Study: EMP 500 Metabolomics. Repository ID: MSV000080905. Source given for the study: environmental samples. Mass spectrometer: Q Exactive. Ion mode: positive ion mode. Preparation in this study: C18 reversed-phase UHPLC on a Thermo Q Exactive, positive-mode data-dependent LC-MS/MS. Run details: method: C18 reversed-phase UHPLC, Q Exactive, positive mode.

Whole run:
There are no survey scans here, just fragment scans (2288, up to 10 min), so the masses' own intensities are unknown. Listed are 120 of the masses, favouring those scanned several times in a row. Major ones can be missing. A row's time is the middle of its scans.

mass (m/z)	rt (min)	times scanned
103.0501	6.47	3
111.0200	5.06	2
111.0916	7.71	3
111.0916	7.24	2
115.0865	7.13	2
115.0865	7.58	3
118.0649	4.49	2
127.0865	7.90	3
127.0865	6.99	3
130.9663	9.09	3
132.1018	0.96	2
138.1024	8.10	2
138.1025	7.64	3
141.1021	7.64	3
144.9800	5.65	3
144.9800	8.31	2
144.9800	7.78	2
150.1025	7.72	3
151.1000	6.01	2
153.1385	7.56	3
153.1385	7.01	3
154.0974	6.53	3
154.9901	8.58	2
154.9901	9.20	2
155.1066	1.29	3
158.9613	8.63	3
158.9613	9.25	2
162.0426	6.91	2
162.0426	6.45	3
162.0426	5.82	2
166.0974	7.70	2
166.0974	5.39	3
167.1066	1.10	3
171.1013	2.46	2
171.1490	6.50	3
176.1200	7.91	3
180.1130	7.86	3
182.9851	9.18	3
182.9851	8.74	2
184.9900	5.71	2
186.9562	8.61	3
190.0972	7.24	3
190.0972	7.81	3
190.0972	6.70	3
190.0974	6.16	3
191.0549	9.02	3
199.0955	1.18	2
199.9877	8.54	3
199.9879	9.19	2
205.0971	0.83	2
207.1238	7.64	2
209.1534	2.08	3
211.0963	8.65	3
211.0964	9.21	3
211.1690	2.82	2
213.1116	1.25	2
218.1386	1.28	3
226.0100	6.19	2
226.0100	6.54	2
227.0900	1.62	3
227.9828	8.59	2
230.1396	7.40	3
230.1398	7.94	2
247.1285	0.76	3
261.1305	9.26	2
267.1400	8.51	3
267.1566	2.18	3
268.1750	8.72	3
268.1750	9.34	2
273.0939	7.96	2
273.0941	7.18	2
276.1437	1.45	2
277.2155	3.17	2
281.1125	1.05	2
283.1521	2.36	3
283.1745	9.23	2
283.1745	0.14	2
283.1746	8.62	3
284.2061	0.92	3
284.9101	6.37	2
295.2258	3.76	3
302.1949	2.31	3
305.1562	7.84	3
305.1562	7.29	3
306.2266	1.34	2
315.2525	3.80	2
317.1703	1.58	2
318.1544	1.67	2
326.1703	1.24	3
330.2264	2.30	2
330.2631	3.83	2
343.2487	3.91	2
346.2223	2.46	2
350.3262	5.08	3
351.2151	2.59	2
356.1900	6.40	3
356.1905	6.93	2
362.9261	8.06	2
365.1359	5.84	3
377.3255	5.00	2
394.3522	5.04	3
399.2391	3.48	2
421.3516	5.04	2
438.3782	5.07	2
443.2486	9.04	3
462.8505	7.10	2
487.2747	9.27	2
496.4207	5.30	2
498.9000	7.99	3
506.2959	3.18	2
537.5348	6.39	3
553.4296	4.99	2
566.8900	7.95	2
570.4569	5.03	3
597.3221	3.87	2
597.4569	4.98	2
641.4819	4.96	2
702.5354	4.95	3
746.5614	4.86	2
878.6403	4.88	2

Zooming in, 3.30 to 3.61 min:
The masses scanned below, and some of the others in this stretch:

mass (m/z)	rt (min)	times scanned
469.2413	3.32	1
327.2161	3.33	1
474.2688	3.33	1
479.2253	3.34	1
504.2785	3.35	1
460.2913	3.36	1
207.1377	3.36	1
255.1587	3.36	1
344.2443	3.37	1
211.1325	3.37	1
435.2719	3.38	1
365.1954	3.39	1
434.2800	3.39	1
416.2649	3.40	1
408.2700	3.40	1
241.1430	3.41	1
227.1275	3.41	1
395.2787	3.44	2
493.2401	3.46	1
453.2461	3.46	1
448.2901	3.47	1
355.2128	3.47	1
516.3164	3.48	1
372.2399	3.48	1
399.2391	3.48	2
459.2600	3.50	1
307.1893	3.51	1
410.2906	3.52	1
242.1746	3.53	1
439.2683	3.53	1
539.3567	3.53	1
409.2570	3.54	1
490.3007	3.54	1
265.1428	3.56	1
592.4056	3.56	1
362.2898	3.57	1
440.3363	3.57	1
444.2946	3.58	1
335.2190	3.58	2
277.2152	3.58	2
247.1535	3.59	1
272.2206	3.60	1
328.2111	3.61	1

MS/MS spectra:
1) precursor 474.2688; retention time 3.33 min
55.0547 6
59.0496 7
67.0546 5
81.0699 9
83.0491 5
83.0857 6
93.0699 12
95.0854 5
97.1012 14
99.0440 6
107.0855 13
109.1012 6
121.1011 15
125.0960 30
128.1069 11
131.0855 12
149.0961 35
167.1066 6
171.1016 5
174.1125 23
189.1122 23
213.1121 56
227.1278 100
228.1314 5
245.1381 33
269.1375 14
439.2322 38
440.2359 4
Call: Best ion formula, uncertain: C23H40NO9+. This ion alone may not settle the call.
Peak assignments: 55.0547 C4H7+; 59.0496 C3H7O+; 67.0546 C5H7+; 81.0699 C6H9+; 83.0491 C5H7O+; 83.0857 C6H11+; 93.0699 C7H9+; 95.0854 C7H11+; 97.1012 C7H13+; 99.0440 C5H7O2+; 107.0855 C8H11+; 109.1012 C8H13+; 121.1011 C9H13+; 125.0960 C8H13O+; 131.0855 C10H11+; 149.0961 C10H13O+; 167.1066 C10H15O2+; 171.1016 C9H15O3+; 174.1125 C8H16NO3+; 189.1122 C9H17O4+; 213.1121 C11H17O4+; 227.1278 C12H19O4+; 245.1381 C12H21O5+; 269.1375 C14H21O5+; 439.2322 C23H35O8+ loss of H2O + NH3

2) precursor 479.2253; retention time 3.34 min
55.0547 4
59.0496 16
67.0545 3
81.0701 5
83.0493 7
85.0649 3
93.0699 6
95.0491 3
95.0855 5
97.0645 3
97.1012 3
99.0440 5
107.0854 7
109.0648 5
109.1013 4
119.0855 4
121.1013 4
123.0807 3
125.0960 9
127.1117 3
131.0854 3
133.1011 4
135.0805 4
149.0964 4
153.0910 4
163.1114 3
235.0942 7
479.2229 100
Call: Ion C23H36NaO9+, likely [M+Na]+ of C23H36O9; structure open. A better scan would help confirm this.
Peak assignments: 55.0547 C4H7+; 59.0496 C3H7O+; 67.0545 C5H7+; 81.0701 C6H9+; 83.0493 C5H7O+; 85.0649 C5H9O+; 93.0699 C7H9+; 95.0491 C6H7O+; 95.0855 C7H11+; 97.0645 C6H9O+; 97.1012 C7H13+; 99.0440 C5H7O2+; 107.0854 C8H11+; 109.0648 C7H9O+; 109.1013 C8H13+; 119.0855 C9H11+; 121.1013 C9H13+; 123.0807 C8H11O+; 125.0960 C8H13O+; 127.1117 C8H15O+; 131.0854 C10H11+; 133.1011 C10H13+; 135.0805 C9H11O+; 149.0964 C10H13O+; 153.0910 C9H13O2+; 163.1114 C11H15O+; 235.0942 C11H16NaO4+; 479.2229 precursor

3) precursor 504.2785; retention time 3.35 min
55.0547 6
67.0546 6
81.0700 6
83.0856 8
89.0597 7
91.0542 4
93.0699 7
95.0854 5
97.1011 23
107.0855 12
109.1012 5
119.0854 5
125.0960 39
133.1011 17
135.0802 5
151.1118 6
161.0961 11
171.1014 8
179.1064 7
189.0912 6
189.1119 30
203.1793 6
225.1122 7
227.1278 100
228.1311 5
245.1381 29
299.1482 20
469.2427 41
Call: Precursor loses H2O + NH3 to 469.2427. Small ions: 171.1014 C9H15O3+, 151.1118 C10H15O+, 135.0802 C9H11O+, 133.1011 C10H13+, 125.0960 C8H13O+, 109.1012 C8H13+, 107.0855 C8H11+, 97.1011 C7H13+, 93.0699 C7H9+, 89.0597 C4H9O2+, 83.0856 C6H11+, 81.0700 C6H9+, 67.0546 C5H7+, 55.0547 C4H7+. Tentative formulas, best first: C24H42NO10+, score 0.42. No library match.

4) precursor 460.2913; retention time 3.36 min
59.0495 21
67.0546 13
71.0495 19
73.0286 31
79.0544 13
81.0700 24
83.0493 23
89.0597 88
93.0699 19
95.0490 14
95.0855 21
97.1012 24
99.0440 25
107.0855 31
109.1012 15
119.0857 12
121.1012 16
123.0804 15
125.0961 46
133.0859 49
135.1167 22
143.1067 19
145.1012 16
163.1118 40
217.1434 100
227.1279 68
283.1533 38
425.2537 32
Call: Ion C23H42NO8+, likely [M+NH4]+ of C23H38O8; structure open.
Peak assignments: 59.0495 C3H7O+; 67.0546 C5H7+; 71.0495 C4H7O+; 73.0286 C3H5O2+; 79.0544 C6H7+; 81.0700 C6H9+; 83.0493 C5H7O+; 89.0597 C4H9O2+; 93.0699 C7H9+; 95.0490 C6H7O+; 95.0855 C7H11+; 97.1012 C7H13+; 99.0440 C5H7O2+; 107.0855 C8H11+; 109.1012 C8H13+; 119.0857 C9H11+; 121.1012 C9H13+; 123.0804 C8H11O+; 125.0961 C8H13O+; 133.0859 C6H13O3+; 135.1167 C10H15+; 143.1067 C8H15O2+; 145.1012 C11H13+; 163.1118 C11H15O+; 217.1434 C11H21O4+; 227.1279 C12H19O4+; 283.1533 C15H23O5+ loss of C8H19NO3; 425.2537 C23H37O7+ loss of H2O + NH3

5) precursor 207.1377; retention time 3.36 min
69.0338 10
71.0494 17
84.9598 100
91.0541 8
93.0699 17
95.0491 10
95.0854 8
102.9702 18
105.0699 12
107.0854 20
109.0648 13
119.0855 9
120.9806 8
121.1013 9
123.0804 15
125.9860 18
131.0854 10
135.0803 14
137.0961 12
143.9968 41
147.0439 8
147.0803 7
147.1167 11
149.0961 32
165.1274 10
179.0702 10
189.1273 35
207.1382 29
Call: Ion formula C13H19O2+; adduct and structure open.
Peak assignments: 69.0338 C4H5O+ loss of C9H14O; 71.0494 C4H7O+ loss of C9H12O; 91.0541 C7H7+ loss of C6H12O2; 93.0699 C7H9+ loss of C6H10O2; 95.0491 C6H7O+ loss of C7H12O; 95.0854 C7H11+ loss of C6H8O2; 105.0699 C8H9+ loss of C5H10O2; 107.0854 C8H11+ loss of C5H8O2; 109.0648 C7H9O+ loss of C6H10O; 119.0855 C9H11+ loss of C4H8O2; 121.1013 C9H13+ loss of C4H6O2; 123.0804 C8H11O+ loss of C5H8O; 131.0854 C10H11+ loss of C3H8O2; 135.0803 C9H11O+ loss of C4H8O; 137.0961 C9H13O+ loss of C4H6O; 147.0803 C10H11O+ loss of C3H8O; 147.1167 C11H15+ loss of C2H4O2; 149.0961 C10H13O+ loss of C3H6O; 165.1274 C11H17O+ loss of C2H2O; 189.1273 C13H17O+ loss of H2O; 207.1382 precursor

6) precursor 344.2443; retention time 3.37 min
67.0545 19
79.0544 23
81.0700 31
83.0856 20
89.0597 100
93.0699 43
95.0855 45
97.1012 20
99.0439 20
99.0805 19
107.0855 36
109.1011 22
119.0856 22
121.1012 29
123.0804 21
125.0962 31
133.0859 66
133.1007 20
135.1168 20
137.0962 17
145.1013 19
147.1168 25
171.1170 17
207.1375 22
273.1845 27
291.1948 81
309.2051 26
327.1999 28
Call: Ion C18H34NO5+, likely [M+NH4]+ of C18H30O5; structure open.
Peak assignments: 67.0545 C5H7+; 79.0544 C6H7+; 81.0700 C6H9+; 83.0856 C6H11+; 93.0699 C7H9+; 95.0855 C7H11+; 97.1012 C7H13+; 99.0439 C5H7O2+; 99.0805 C6H11O+; 107.0855 C8H11+; 109.1011 C8H13+; 119.0856 C9H11+; 121.1012 C9H13+; 123.0804 C8H11O+; 125.0962 C8H13O+; 133.1007 C10H13+; 135.1168 C10H15+; 137.0962 C9H13O+; 145.1013 C11H13+; 147.1168 C11H15+; 171.1170 C13H15+; 273.1845 C18H25O2+; 291.1948 C18H27O3+ loss of 2 H2O + NH3; 309.2051 C18H29O4+ loss of H2O + NH3

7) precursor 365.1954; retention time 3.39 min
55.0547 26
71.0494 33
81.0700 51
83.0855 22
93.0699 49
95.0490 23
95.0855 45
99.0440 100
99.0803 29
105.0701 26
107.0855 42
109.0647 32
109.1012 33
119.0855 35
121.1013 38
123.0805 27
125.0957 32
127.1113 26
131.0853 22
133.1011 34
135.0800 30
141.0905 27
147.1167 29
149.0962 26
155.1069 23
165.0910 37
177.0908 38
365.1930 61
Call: Tentative formulas, best first: C20H29O6+, score 0.88. If right, neutral C20H28O6, [M+H]+. Under C20H29O6+: fragment formulas: 177.0908 C11H13O2+, 165.0910 C10H13O2+, 155.1069 C9H15O2+, 149.0962 C10H13O+, 147.1167 C11H15+, 141.0905 C8H13O2+, 135.0800 C9H11O+, 133.1011 C10H13+, 131.0853 C10H11+, 127.1113 C8H15O+, 125.0957 C8H13O+, 123.0805 C8H11O+, 121.1013 C9H13+, 119.0855 C9H11+, 109.1012 C8H13+, 109.0647 C7H9O+, 107.0855 C8H11+, 105.0701 C8H9+, 99.0803 C6H11O+, 99.0440 C5H7O2+, 95.0855 C7H11+, 95.0490 C6H7O+, 93.0699 C7H9+, 83.0855 C6H11+, 81.0700 C6H9+, 71.0494 C4H7O+, 55.0547 C4H7+. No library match.

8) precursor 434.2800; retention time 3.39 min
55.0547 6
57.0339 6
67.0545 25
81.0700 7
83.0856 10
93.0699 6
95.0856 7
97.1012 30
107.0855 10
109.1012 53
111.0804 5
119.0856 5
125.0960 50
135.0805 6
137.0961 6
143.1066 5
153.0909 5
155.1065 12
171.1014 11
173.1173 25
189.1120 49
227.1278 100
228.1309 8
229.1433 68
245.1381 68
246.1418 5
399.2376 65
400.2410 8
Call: Small ions: 173.1173 C9H17O3+, 171.1014 C9H15O3+, 155.1065 C9H15O2+, 137.0961 C9H13O+, 135.0805 C9H11O+, 125.0960 C8H13O+, 119.0856 C9H11+, 111.0804 C7H11O+, 109.1012 C8H13+, 107.0855 C8H11+, 97.1012 C7H13+, 95.0856 C7H11+, 93.0699 C7H9+, 83.0856 C6H11+, 81.0700 C6H9+, 67.0545 C5H7+, 57.0339 C3H5O+, 55.0547 C4H7+. No formula scored well. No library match.

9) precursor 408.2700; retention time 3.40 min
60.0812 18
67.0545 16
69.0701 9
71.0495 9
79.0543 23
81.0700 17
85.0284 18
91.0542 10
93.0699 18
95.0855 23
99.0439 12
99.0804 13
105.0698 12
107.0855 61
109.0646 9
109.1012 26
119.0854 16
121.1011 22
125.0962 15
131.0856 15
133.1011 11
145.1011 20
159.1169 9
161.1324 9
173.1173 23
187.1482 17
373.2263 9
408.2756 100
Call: Small ions: 173.1173 C9H17O3+, 161.1324 C12H17+, 159.1169 C12H15+, 145.1011 C11H13+, 133.1011 C10H13+, 131.0856 C10H11+, 125.0962 C8H13O+, 121.1011 C9H13+, 119.0854 C9H11+, 109.1012 C8H13+, 109.0646 C7H9O+, 107.0855 C8H11+, 105.0698 C8H9+, 99.0804 C6H11O+, 99.0439 C5H7O2+, 95.0855 C7H11+, 93.0699 C7H9+, 91.0542 C7H7+, 85.0284 C4H5O2+, 81.0700 C6H9+, 79.0543 C6H7+, 71.0495 C4H7O+, 69.0701 C5H9+, 67.0545 C5H7+, 60.0812 C3H10N+. Tentative formulas, best first: C18H38N3O7+, score 0.17. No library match.

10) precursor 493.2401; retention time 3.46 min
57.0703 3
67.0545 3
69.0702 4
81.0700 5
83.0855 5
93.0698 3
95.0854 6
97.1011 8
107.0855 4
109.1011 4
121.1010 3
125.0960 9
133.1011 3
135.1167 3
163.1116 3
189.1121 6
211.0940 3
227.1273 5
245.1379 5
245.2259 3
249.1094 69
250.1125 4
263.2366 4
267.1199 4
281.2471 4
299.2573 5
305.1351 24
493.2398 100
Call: Ion C24H38NaO9+, likely [M+Na]+ of C24H38O9; structure open.
Peak assignments: 69.0702 C5H9+; 81.0700 C6H9+; 83.0855 C6H11+; 95.0854 C7H11+; 97.1011 C7H13+; 107.0855 C8H11+; 109.1011 C8H13+; 125.0960 C8H13O+; 133.1011 C10H13+; 135.1167 C10H15+; 163.1116 C11H15O+; 189.1121 C9H17O4+; 211.0940 C9H16NaO4+; 227.1273 C12H19O4+; 245.1379 C12H21O5+; 245.2259 C18H29+; 249.1094 C12H18NaO4+; 263.2366 C18H31O+; 267.1199 C12H20NaO5+; 281.2471 C18H33O2+; 299.2573 C18H35O3+ loss of C6H3NaO6; 305.1351 C15H22NaO5+ loss of C9H16O4; 493.2398 precursor

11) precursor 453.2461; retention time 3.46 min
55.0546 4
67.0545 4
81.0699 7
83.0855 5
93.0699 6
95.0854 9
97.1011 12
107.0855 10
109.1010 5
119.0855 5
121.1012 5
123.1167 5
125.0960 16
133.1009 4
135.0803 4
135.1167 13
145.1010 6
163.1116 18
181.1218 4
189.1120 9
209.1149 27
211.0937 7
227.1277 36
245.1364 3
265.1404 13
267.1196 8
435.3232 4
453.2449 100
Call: Comes out with scan 10, and together they fit one molecule, C24H38O9, as [M+Na]+ there and [M+H-H2O]+ here. Going by this scan only: The ion at 227.1277 would be the monomer if this is a proton-bound dimer. Small ions: 163.1116 C11H15O+, 145.1010 C11H13+, 135.1167 C10H15+, 135.0803 C9H11O+, 133.1009 C10H13+, 125.0960 C8H13O+, 123.1167 C9H15+, 121.1012 C9H13+, 119.0855 C9H11+, 109.1010 C8H13+, 107.0855 C8H11+, 97.1011 C7H13+, 95.0854 C7H11+, 93.0699 C7H9+, 83.0855 C6H11+, 81.0699 C6H9+, 67.0545 C5H7+, 55.0546 C4H7+. Tentative formulas, best first: C22H38NaO8+, score 0.12. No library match.

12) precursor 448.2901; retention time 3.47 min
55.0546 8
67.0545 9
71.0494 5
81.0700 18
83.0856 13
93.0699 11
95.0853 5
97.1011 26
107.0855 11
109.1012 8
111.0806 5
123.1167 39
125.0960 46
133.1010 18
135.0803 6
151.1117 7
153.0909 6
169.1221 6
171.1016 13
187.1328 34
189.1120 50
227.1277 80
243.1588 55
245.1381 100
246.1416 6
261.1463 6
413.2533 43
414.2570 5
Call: Best ion formula, uncertain: C22H42NO8+.
Peak assignments: 55.0546 C4H7+; 67.0545 C5H7+; 71.0494 C4H7O+; 81.0700 C6H9+; 83.0856 C6H11+; 93.0699 C7H9+; 95.0853 C7H11+; 97.1011 C7H13+; 107.0855 C8H11+; 109.1012 C8H13+; 111.0806 C7H11O+; 123.1167 C9H15+; 125.0960 C8H13O+; 133.1010 C10H13+; 135.0803 C9H11O+; 151.1117 C10H15O+; 153.0909 C9H13O2+; 169.1221 C10H17O2+; 171.1016 C9H15O3+; 187.1328 C10H19O3+; 189.1120 C9H17O4+; 227.1277 C12H19O4+; 243.1588 C13H23O4+; 245.1381 C12H21O5+; 413.2533 C22H37O7+ loss of H2O + NH3

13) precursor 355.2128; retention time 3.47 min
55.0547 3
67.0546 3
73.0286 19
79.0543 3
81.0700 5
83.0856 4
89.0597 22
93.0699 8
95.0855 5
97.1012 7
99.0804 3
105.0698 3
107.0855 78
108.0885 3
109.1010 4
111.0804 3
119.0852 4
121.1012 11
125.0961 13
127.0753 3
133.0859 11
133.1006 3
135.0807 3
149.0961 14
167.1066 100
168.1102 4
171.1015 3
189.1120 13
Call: Best ion formula, uncertain: C19H31O6+.
Peak assignments: 73.0286 C3H5O2+; 81.0700 C6H9+; 83.0856 C6H11+; 89.0597 C4H9O2+; 93.0699 C7H9+; 95.0855 C7H11+; 97.1012 C7H13+; 107.0855 C8H11+; 121.1012 C9H13+; 125.0961 C8H13O+; 133.0859 C6H13O3+; 149.0961 C10H13O+; 167.1066 C10H15O2+ loss of C9H16O4; 189.1120 C9H17O4+ loss of C10H14O2

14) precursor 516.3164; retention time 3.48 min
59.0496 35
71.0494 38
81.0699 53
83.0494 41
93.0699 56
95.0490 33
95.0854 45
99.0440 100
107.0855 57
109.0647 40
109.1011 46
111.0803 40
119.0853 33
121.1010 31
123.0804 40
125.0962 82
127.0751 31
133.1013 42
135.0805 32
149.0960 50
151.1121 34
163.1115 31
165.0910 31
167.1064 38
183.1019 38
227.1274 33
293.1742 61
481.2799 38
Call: Best ion formula, uncertain: C26H46NO9+.
Peak assignments: 59.0496 C3H7O+; 71.0494 C4H7O+; 81.0699 C6H9+; 83.0494 C5H7O+; 93.0699 C7H9+; 95.0490 C6H7O+; 95.0854 C7H11+; 99.0440 C5H7O2+; 107.0855 C8H11+; 109.0647 C7H9O+; 109.1011 C8H13+; 111.0803 C7H11O+; 119.0853 C9H11+; 121.1010 C9H13+; 123.0804 C8H11O+; 125.0962 C8H13O+; 127.0751 C7H11O2+; 133.1013 C10H13+; 135.0805 C9H11O+; 149.0960 C10H13O+; 151.1121 C10H15O+; 163.1115 C11H15O+; 165.0910 C10H13O2+; 167.1064 C10H15O2+; 183.1019 C10H15O3+; 227.1274 C12H19O4+; 293.1742 C17H25O4+; 481.2799 C26H41O8+ loss of H2O + NH3
Ranked candidates for C26H42O9 [M+NH4]+: Pseudomonic acid D, CC(=CC(=O)OCCCCC=CCCC(=O)O)CC1OCC(CC2OC2C(C)C(C)O)C(O)C1O 0.43; something else 0.57

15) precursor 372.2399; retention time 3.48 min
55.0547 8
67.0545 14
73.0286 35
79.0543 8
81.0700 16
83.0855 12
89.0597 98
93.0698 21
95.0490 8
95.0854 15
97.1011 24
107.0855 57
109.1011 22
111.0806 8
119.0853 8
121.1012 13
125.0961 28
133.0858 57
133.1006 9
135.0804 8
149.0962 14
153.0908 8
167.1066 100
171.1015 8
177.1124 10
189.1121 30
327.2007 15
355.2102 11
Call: Small ions: 171.1015 C9H15O3+, 149.0962 C10H13O+, 135.0804 C9H11O+, 133.1006 C10H13+, 133.0858 C6H13O3+, 125.0961 C8H13O+, 121.1012 C9H13+, 119.0853 C9H11+, 111.0806 C7H11O+, 109.1011 C8H13+, 107.0855 C8H11+, 97.1011 C7H13+, 95.0854 C7H11+, 95.0490 C6H7O+, 93.0698 C7H9+, 89.0597 C4H9O2+, 83.0855 C6H11+, 81.0700 C6H9+, 79.0543 C6H7+, 73.0286 C3H5O2+, 67.0545 C5H7+, 55.0547 C4H7+. No formula scored well. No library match.

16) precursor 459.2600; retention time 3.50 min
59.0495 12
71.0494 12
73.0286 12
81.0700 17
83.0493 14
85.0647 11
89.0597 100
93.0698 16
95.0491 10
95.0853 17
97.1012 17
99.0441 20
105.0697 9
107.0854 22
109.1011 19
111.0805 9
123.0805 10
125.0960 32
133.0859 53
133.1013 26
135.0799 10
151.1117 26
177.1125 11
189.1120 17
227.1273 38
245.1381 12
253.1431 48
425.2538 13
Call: Best ion formula, uncertain: C23H39O9+. This ion alone may not settle the call.
Peak assignments: 59.0495 C3H7O+; 71.0494 C4H7O+; 73.0286 C3H5O2+; 81.0700 C6H9+; 83.0493 C5H7O+; 85.0647 C5H9O+; 89.0597 C4H9O2+; 93.0698 C7H9+; 95.0491 C6H7O+; 95.0853 C7H11+; 97.1012 C7H13+; 99.0441 C5H7O2+; 105.0697 C8H9+; 107.0854 C8H11+; 109.1011 C8H13+; 111.0805 C7H11O+; 123.0805 C8H11O+; 125.0960 C8H13O+; 133.0859 C6H13O3+; 133.1013 C10H13+; 135.0799 C9H11O+; 151.1117 C10H15O+; 177.1125 C8H17O4+; 189.1120 C9H17O4+; 227.1273 C12H19O4+; 245.1381 C12H21O5+; 253.1431 C14H21O4+

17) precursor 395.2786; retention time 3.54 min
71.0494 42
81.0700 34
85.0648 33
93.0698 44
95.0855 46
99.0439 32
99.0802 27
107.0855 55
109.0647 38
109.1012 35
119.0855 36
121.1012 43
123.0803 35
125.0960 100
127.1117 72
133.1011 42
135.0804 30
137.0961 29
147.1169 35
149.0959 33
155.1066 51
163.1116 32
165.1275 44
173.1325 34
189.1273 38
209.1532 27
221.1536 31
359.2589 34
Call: Ion formula C23H39O5+; adduct and structure open.
Peak assignments: 71.0494 C4H7O+; 81.0700 C6H9+; 85.0648 C5H9O+; 93.0698 C7H9+; 95.0855 C7H11+; 99.0439 C5H7O2+; 99.0802 C6H11O+; 107.0855 C8H11+; 109.0647 C7H9O+; 109.1012 C8H13+; 119.0855 C9H11+; 121.1012 C9H13+; 123.0803 C8H11O+; 125.0960 C8H13O+; 127.1117 C8H15O+; 133.1011 C10H13+; 135.0804 C9H11O+; 137.0961 C9H13O+; 147.1169 C11H15+; 149.0959 C10H13O+; 155.1066 C9H15O2+; 163.1116 C11H15O+; 165.1275 C11H17O+; 173.1325 C13H17+; 189.1273 C13H17O+; 209.1532 C13H21O2+ loss of C10H18O3; 221.1536 C14H21O2+ loss of C9H18O3; 359.2589 C23H35O3+ loss of 2 H2O

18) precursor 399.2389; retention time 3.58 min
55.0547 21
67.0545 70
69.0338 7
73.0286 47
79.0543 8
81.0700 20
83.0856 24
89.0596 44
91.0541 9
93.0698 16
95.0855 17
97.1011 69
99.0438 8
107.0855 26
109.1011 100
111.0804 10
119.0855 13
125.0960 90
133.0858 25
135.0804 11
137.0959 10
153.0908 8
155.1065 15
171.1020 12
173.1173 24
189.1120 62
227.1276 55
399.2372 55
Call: Ion C21H35O7+, likely [M+H]+ of C21H34O7; structure open.
Peak assignments: 55.0547 C4H7+; 67.0545 C5H7+; 69.0338 C4H5O+; 73.0286 C3H5O2+; 79.0543 C6H7+; 81.0700 C6H9+; 83.0856 C6H11+; 89.0596 C4H9O2+; 91.0541 C7H7+; 93.0698 C7H9+; 95.0855 C7H11+; 97.1011 C7H13+; 99.0438 C5H7O2+; 107.0855 C8H11+; 109.1011 C8H13+; 111.0804 C7H11O+; 119.0855 C9H11+; 125.0960 C8H13O+; 133.0858 C6H13O3+; 135.0804 C9H11O+; 137.0959 C9H13O+; 153.0908 C9H13O2+; 155.1065 C9H15O2+; 171.1020 C9H15O3+; 173.1173 C9H17O3+; 189.1120 C9H17O4+; 227.1276 C12H19O4+ loss of C9H16O3; 399.2372 precursor

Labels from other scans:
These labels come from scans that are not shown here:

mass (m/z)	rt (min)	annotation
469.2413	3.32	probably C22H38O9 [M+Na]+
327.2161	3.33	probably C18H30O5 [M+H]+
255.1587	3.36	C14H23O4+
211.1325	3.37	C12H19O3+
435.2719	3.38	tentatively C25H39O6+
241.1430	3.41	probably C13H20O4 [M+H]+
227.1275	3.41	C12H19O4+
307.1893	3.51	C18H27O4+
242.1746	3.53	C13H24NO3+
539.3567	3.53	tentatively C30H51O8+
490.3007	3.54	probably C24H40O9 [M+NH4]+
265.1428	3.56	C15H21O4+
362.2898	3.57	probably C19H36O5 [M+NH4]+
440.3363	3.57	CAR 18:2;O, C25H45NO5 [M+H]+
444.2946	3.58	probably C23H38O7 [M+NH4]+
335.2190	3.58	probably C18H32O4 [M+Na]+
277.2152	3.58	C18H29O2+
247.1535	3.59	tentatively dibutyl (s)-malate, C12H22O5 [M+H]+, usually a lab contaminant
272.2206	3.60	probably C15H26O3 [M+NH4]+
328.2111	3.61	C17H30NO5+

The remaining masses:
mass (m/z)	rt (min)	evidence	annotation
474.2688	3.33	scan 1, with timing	probably [M+NH4]+ of the molecule that gives 479.2253 (C23H36O9)
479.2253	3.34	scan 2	probably C23H36O9 [M+Na]+
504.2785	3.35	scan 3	unknown
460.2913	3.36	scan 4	probably C23H38O8 [M+NH4]+
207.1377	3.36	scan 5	C13H19O2+
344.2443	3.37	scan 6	probably C18H30O5 [M+NH4]+
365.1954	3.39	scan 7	unknown
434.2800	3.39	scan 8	unknown
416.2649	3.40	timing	probably [M+NH4]+ of the molecule that gives 399.2391 (C21H34O7)
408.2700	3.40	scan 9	unknown
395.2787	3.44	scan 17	C23H39O5+
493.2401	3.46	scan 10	probably C24H38O9 [M+Na]+
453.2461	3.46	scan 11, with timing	probably [M+H-H2O]+ of the molecule that gives 493.2401 (C24H38O9)
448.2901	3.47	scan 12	tentatively C22H42NO8+
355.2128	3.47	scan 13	tentatively C19H31O6+
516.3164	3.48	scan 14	tentatively C26H46NO9+
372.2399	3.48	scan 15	unknown
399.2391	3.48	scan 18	probably C21H34O7 [M+H]+
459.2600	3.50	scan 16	tentatively C23H39O9+
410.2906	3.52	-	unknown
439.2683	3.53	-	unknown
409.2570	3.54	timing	probably [M+H-H2O]+ of the molecule that gives 444.2946 (C23H38O7)
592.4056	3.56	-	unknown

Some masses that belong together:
- At 3.34 min, 2 masses probably come from one molecule, C23H36O9: 479.2253 [M+Na]+ and 474.2688 [M+NH4]+.
- At 3.46 min, 2 masses probably come from one molecule, C24H38O9: 493.2401 [M+Na]+ and 453.2461 [M+H-H2O]+.
- At 3.48 min, 2 masses probably come from one molecule, C21H34O7: 399.2391 [M+H]+ and 416.2649 [M+NH4]+.
- At 3.58 min, 2 masses probably come from one molecule, C23H38O7: 444.2946 [M+NH4]+ and 409.2570 [M+H-H2O]+.